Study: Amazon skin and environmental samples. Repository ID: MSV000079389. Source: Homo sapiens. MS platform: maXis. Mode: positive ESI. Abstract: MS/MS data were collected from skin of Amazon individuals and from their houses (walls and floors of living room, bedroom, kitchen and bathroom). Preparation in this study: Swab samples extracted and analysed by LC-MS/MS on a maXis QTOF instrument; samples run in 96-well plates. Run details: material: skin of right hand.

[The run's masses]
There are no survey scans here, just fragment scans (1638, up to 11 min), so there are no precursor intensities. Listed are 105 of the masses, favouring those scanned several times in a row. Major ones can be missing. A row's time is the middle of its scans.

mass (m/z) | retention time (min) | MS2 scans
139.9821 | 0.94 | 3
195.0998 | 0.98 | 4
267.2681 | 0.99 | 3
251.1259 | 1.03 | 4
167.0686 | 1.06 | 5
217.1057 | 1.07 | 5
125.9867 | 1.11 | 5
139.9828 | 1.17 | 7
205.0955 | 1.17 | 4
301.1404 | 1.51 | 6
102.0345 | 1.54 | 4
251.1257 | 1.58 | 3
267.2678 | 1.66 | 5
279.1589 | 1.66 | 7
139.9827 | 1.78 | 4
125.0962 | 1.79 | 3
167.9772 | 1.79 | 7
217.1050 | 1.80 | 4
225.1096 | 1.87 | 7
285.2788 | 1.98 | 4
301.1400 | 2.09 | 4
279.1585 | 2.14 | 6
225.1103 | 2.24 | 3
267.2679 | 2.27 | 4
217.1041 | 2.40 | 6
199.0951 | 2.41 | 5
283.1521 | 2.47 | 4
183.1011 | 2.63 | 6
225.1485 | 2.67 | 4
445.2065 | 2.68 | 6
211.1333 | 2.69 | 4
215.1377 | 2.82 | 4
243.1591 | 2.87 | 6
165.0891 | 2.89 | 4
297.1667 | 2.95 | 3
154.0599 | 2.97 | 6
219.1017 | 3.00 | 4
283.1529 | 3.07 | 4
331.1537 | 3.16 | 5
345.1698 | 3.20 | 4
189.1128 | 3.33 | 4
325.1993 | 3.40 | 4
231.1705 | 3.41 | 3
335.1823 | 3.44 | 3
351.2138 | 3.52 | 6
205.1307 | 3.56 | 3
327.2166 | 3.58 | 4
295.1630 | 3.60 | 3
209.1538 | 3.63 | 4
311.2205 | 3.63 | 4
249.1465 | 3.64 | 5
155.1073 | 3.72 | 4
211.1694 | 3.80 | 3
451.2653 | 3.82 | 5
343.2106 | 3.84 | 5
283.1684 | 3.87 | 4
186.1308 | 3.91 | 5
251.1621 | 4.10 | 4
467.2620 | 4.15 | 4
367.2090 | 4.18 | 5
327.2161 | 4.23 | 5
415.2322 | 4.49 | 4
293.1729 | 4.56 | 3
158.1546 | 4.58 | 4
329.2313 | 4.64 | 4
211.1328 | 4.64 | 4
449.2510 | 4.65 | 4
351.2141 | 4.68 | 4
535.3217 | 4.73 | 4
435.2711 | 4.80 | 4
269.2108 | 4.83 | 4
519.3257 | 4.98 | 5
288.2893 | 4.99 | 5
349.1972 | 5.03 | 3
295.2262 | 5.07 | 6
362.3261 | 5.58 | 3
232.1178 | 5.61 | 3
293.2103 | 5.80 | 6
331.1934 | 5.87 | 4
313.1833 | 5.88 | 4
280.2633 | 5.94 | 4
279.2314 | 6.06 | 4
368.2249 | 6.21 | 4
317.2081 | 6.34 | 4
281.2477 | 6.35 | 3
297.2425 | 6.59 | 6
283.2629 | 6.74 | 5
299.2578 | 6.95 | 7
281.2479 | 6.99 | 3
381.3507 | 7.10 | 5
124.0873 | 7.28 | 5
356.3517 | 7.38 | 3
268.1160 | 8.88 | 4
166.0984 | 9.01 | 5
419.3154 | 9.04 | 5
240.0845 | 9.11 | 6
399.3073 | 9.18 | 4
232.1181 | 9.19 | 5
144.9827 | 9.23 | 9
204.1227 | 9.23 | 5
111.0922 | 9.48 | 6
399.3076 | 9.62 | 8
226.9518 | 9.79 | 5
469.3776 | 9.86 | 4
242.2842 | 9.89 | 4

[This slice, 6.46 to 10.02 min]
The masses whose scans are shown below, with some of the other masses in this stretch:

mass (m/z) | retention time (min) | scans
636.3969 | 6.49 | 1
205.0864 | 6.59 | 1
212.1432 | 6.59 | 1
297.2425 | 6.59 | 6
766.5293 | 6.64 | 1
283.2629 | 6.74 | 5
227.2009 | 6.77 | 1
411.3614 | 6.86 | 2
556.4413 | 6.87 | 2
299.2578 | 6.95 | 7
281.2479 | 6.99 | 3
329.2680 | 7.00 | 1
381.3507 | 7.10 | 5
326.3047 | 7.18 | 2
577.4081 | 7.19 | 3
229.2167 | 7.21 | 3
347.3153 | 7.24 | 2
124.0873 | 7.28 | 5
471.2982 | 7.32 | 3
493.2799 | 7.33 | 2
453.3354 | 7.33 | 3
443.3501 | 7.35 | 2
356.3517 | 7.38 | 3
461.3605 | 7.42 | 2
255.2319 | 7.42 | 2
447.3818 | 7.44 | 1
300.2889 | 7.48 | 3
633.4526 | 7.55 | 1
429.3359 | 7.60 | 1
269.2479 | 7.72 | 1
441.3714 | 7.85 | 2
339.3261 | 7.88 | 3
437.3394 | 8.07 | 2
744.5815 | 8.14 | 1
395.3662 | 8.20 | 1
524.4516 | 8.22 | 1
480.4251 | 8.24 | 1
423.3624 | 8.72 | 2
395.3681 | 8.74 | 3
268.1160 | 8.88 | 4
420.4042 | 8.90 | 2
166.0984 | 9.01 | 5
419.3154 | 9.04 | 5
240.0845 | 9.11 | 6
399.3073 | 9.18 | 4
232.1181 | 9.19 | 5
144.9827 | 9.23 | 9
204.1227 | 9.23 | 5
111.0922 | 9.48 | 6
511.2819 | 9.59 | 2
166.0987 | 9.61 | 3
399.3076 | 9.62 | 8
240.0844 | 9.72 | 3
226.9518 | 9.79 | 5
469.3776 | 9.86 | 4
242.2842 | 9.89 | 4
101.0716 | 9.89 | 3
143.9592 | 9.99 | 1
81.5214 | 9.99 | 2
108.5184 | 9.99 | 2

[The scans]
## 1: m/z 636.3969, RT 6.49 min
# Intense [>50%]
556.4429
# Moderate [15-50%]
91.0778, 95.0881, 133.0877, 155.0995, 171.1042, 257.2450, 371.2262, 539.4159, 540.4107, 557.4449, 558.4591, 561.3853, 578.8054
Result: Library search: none. Formula: undetermined.

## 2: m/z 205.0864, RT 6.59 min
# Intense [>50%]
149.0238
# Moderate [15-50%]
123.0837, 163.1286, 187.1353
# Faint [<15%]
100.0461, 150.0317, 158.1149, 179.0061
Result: The ion is C12H13O3+. Confidence 0.95.

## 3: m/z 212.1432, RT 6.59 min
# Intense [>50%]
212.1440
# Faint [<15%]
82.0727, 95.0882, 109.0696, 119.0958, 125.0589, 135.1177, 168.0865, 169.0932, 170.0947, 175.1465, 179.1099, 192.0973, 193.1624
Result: Likely formula C15H17N ([M+H]+, ion C15H18N+).

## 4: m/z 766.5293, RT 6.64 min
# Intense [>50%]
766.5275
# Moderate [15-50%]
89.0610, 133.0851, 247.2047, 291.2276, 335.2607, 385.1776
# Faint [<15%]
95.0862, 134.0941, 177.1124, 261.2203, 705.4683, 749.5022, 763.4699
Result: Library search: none. Formula: undetermined. Precursor loses NH3 to 749.5022. Small ions: 95.0862 C7H11+.

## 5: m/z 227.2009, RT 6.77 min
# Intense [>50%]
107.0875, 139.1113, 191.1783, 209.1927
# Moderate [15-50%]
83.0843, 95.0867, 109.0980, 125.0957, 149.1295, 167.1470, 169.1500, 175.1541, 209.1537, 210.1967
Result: Peaks explained: 191.1783 C14H23+, 139.1113 C9H15O+, 125.0957 C8H13O+. Likely formula C14H26O2 ([M+H]+, ion C14H27O2+). Some main peaks are unassigned, so the spectrum may be mixed.

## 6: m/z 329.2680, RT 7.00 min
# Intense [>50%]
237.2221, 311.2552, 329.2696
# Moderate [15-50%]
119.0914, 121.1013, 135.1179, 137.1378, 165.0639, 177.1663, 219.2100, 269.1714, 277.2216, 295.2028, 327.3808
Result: Fragment formulas: 237.2221 C16H29O+, 219.2100 C16H27+, 135.1179 C10H15+, 121.1013 C9H13+. Ion formula probably C19H37O4+. Some main peaks are unassigned, so the spectrum may be mixed.

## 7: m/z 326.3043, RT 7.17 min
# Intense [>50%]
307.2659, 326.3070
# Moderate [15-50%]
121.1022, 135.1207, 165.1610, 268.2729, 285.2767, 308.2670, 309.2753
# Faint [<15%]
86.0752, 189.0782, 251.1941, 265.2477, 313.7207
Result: Ion formula probably C20H40NO2+. This scan alone may not settle the call. Some main peaks are unassigned, so the spectrum may be mixed.

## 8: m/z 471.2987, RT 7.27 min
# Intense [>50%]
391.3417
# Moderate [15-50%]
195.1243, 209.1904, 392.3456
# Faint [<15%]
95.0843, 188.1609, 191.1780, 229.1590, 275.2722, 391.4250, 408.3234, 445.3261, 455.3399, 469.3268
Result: Tentatively CCCCCCCCCCCCCCOCCOCCOCCOCCOS(=O)(=O)O or a related isomer (C22H46O8S, [M+H]+). Confidence 0.64. Likely class: Organic sulfuric acids and derivatives. This scan alone may not settle the call.

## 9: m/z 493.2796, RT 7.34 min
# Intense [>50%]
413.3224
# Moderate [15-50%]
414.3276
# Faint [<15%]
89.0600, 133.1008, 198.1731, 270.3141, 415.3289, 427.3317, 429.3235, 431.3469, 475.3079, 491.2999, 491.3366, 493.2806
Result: Elutes with scan 8, and together they fit one molecule, C22H46O8S, as [M+H]+ there and [M+Na]+ here. The ion is then C22H46NaO8S+.

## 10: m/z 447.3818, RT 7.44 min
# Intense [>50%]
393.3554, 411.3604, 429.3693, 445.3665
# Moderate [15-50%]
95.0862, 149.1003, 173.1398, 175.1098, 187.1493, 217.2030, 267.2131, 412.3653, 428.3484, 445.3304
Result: Ion formula probably C29H51O3+. This spectrum alone may not be enough to confirm it. Some main peaks are unassigned, so the spectrum may be mixed.

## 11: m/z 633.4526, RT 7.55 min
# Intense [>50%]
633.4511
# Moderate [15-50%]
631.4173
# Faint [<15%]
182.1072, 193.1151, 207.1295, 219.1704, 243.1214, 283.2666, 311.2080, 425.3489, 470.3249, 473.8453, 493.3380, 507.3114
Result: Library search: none. Formula: undetermined.

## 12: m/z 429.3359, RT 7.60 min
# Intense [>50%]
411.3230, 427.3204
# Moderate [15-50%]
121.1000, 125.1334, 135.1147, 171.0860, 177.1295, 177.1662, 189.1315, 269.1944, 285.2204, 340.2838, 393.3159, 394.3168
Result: Assigned ions: 393.3159 C28H41O+, 285.2204 C20H29O+, 125.1334 C9H17+. Ion formula probably C28H45O3+. Some main peaks are unassigned, so the spectrum may be mixed.

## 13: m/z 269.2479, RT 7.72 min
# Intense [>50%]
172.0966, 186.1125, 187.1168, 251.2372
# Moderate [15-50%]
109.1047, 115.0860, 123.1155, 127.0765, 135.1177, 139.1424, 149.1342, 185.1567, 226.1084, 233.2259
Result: Assigned product ions: 251.2372 C17H31O+, 233.2259 C17H29+, 135.1177 C10H15+. Ion formula probably C17H33O2+. Some main peaks are unassigned, so the spectrum may be mixed.

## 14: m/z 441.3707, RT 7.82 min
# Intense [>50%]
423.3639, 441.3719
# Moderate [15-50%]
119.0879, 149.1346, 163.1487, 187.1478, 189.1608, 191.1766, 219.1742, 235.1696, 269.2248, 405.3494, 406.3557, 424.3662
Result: The ion is C30H49O2+. This scan alone may not settle the call. Confidence 0.96.

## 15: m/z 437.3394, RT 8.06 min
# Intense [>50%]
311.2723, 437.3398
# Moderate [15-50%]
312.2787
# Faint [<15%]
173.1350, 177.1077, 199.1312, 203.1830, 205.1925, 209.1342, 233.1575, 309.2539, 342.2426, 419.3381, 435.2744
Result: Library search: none. Formula: undetermined.

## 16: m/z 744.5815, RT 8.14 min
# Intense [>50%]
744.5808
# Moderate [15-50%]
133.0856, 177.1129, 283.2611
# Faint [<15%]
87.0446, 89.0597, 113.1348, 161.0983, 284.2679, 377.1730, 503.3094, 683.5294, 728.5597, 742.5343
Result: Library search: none. Formula: undetermined. Small ions: 89.0597 C4H9O2+, 87.0446 C4H7O2+. Often a marker: 89.0597 (polyethylene glycol unit); isomers are possible.

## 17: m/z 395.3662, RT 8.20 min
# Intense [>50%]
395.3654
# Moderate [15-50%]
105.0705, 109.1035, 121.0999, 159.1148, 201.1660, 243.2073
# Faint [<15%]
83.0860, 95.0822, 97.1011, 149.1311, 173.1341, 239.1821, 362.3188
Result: Ion formula probably C29H47+. This scan alone may not settle the call.

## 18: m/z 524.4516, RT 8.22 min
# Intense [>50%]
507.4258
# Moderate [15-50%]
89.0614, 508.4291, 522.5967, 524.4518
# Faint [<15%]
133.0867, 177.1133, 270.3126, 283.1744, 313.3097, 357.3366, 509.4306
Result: Assigned product ions: 507.4258 C28H59O7+, 283.1744 C12H27O7+. Likely formula C28H58O7 ([M+NH4]+, ion C28H62NO7+). Confidence 0.95. Likely class: Organooxygen compounds.
Structure candidates for C28H58O7 [M+NH4]+, most likely first: CCCCCCCCCCCCCCCCOCCOCCOCCOCCOCCOCCO, p=0.52; none of these, p=0.48

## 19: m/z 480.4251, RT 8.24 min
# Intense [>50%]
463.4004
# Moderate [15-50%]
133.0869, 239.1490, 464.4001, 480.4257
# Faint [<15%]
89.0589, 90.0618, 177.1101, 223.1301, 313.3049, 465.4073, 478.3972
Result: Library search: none. Formula: undetermined. Small ions: 133.0869 C6H13O3+, 89.0589 C4H9O2+. Often a marker: 133.0869 (polyethylene glycol unit); isomers are possible.

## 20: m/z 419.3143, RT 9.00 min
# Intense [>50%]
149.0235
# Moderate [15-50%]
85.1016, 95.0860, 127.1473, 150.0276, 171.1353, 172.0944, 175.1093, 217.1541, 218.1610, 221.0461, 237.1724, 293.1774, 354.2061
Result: The ion is C26H43O4+. This scan alone may not settle the call. Some main peaks are unassigned, so the spectrum may be mixed.

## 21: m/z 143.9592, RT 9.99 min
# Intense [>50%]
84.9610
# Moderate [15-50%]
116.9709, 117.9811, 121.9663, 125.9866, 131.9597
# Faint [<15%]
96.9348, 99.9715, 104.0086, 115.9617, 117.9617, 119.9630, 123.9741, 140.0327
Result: Likely inorganic or metal-containing ion. Confidence 0.80.

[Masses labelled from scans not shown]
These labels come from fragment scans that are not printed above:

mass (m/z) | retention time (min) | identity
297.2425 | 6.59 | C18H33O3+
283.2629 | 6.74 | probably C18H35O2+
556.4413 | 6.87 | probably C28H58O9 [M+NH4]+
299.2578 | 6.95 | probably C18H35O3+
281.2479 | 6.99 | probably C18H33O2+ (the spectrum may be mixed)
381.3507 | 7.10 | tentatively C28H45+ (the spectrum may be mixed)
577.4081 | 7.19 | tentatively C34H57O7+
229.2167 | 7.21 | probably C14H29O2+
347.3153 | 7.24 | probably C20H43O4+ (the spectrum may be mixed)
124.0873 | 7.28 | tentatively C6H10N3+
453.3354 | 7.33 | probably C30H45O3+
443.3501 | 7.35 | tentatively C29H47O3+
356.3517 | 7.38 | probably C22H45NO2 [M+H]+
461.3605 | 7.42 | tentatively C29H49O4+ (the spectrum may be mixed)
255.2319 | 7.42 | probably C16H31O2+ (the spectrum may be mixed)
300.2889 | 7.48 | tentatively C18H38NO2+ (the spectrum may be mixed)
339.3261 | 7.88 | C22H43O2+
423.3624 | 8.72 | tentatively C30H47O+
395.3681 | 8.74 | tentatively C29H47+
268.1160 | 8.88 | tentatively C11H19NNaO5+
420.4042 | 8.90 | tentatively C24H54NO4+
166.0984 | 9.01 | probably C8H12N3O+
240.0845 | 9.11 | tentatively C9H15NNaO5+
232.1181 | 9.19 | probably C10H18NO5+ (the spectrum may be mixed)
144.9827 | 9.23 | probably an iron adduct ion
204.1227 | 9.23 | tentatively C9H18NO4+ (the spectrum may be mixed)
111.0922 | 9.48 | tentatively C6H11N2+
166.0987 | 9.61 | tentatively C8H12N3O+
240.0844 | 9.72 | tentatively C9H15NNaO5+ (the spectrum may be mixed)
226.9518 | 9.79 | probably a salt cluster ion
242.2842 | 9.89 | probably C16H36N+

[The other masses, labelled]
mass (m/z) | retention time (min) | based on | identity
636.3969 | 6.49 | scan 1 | unlabelled
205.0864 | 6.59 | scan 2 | C12H13O3+
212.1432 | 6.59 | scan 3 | probably C15H17N [M+H]+
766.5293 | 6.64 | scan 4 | unlabelled
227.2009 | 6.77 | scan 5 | probably C14H26O2 [M+H]+ (the spectrum may be mixed)
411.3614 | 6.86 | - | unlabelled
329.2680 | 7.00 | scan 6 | tentatively C19H37O4+ (the spectrum may be mixed)
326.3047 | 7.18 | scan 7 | tentatively C20H40NO2+ (the spectrum may be mixed)
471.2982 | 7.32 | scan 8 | tentatively CCCCCCCCCCCCCCOCCOCCOCCOCCOS(=O)(=O)O or an isomer, C22H46O8S [M+H]+, usually a lab contaminant
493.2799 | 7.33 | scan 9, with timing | probably [M+Na]+ of the molecule that gives 471.2982 (tentatively CCCCCCCCCCCCCCOCCOCCOCCOCCOS(=O)(=O)O or an isomer), usually a lab contaminant
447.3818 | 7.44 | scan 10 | tentatively C29H51O3+ (the spectrum may be mixed)
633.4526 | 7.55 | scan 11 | unlabelled
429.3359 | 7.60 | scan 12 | tentatively C28H45O3+ (the spectrum may be mixed)
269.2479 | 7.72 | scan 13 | tentatively C17H33O2+ (the spectrum may be mixed)
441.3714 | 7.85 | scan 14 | probably C30H49O2+
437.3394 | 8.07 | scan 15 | unlabelled
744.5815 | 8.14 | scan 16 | unlabelled
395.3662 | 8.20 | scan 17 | tentatively C29H47+
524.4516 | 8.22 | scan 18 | probably C28H58O7 [M+NH4]+
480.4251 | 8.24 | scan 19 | unlabelled
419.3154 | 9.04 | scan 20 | probably C26H43O4+ (the spectrum may be mixed)
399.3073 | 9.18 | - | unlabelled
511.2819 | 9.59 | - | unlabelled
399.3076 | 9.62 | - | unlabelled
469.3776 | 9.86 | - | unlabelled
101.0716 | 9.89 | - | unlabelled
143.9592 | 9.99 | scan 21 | probably an inorganic or metal-containing ion
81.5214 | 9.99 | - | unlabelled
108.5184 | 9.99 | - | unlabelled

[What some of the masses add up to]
- At 7.32 min, 2 masses probably come from one molecule, tentatively CCCCCCCCCCCCCCOCCOCCOCCOCCOS(=O)(=O)O or an isomer (C22H46O8S), usually a lab contaminant: 471.2982 [M+H]+ and 493.2799 [M+Na]+.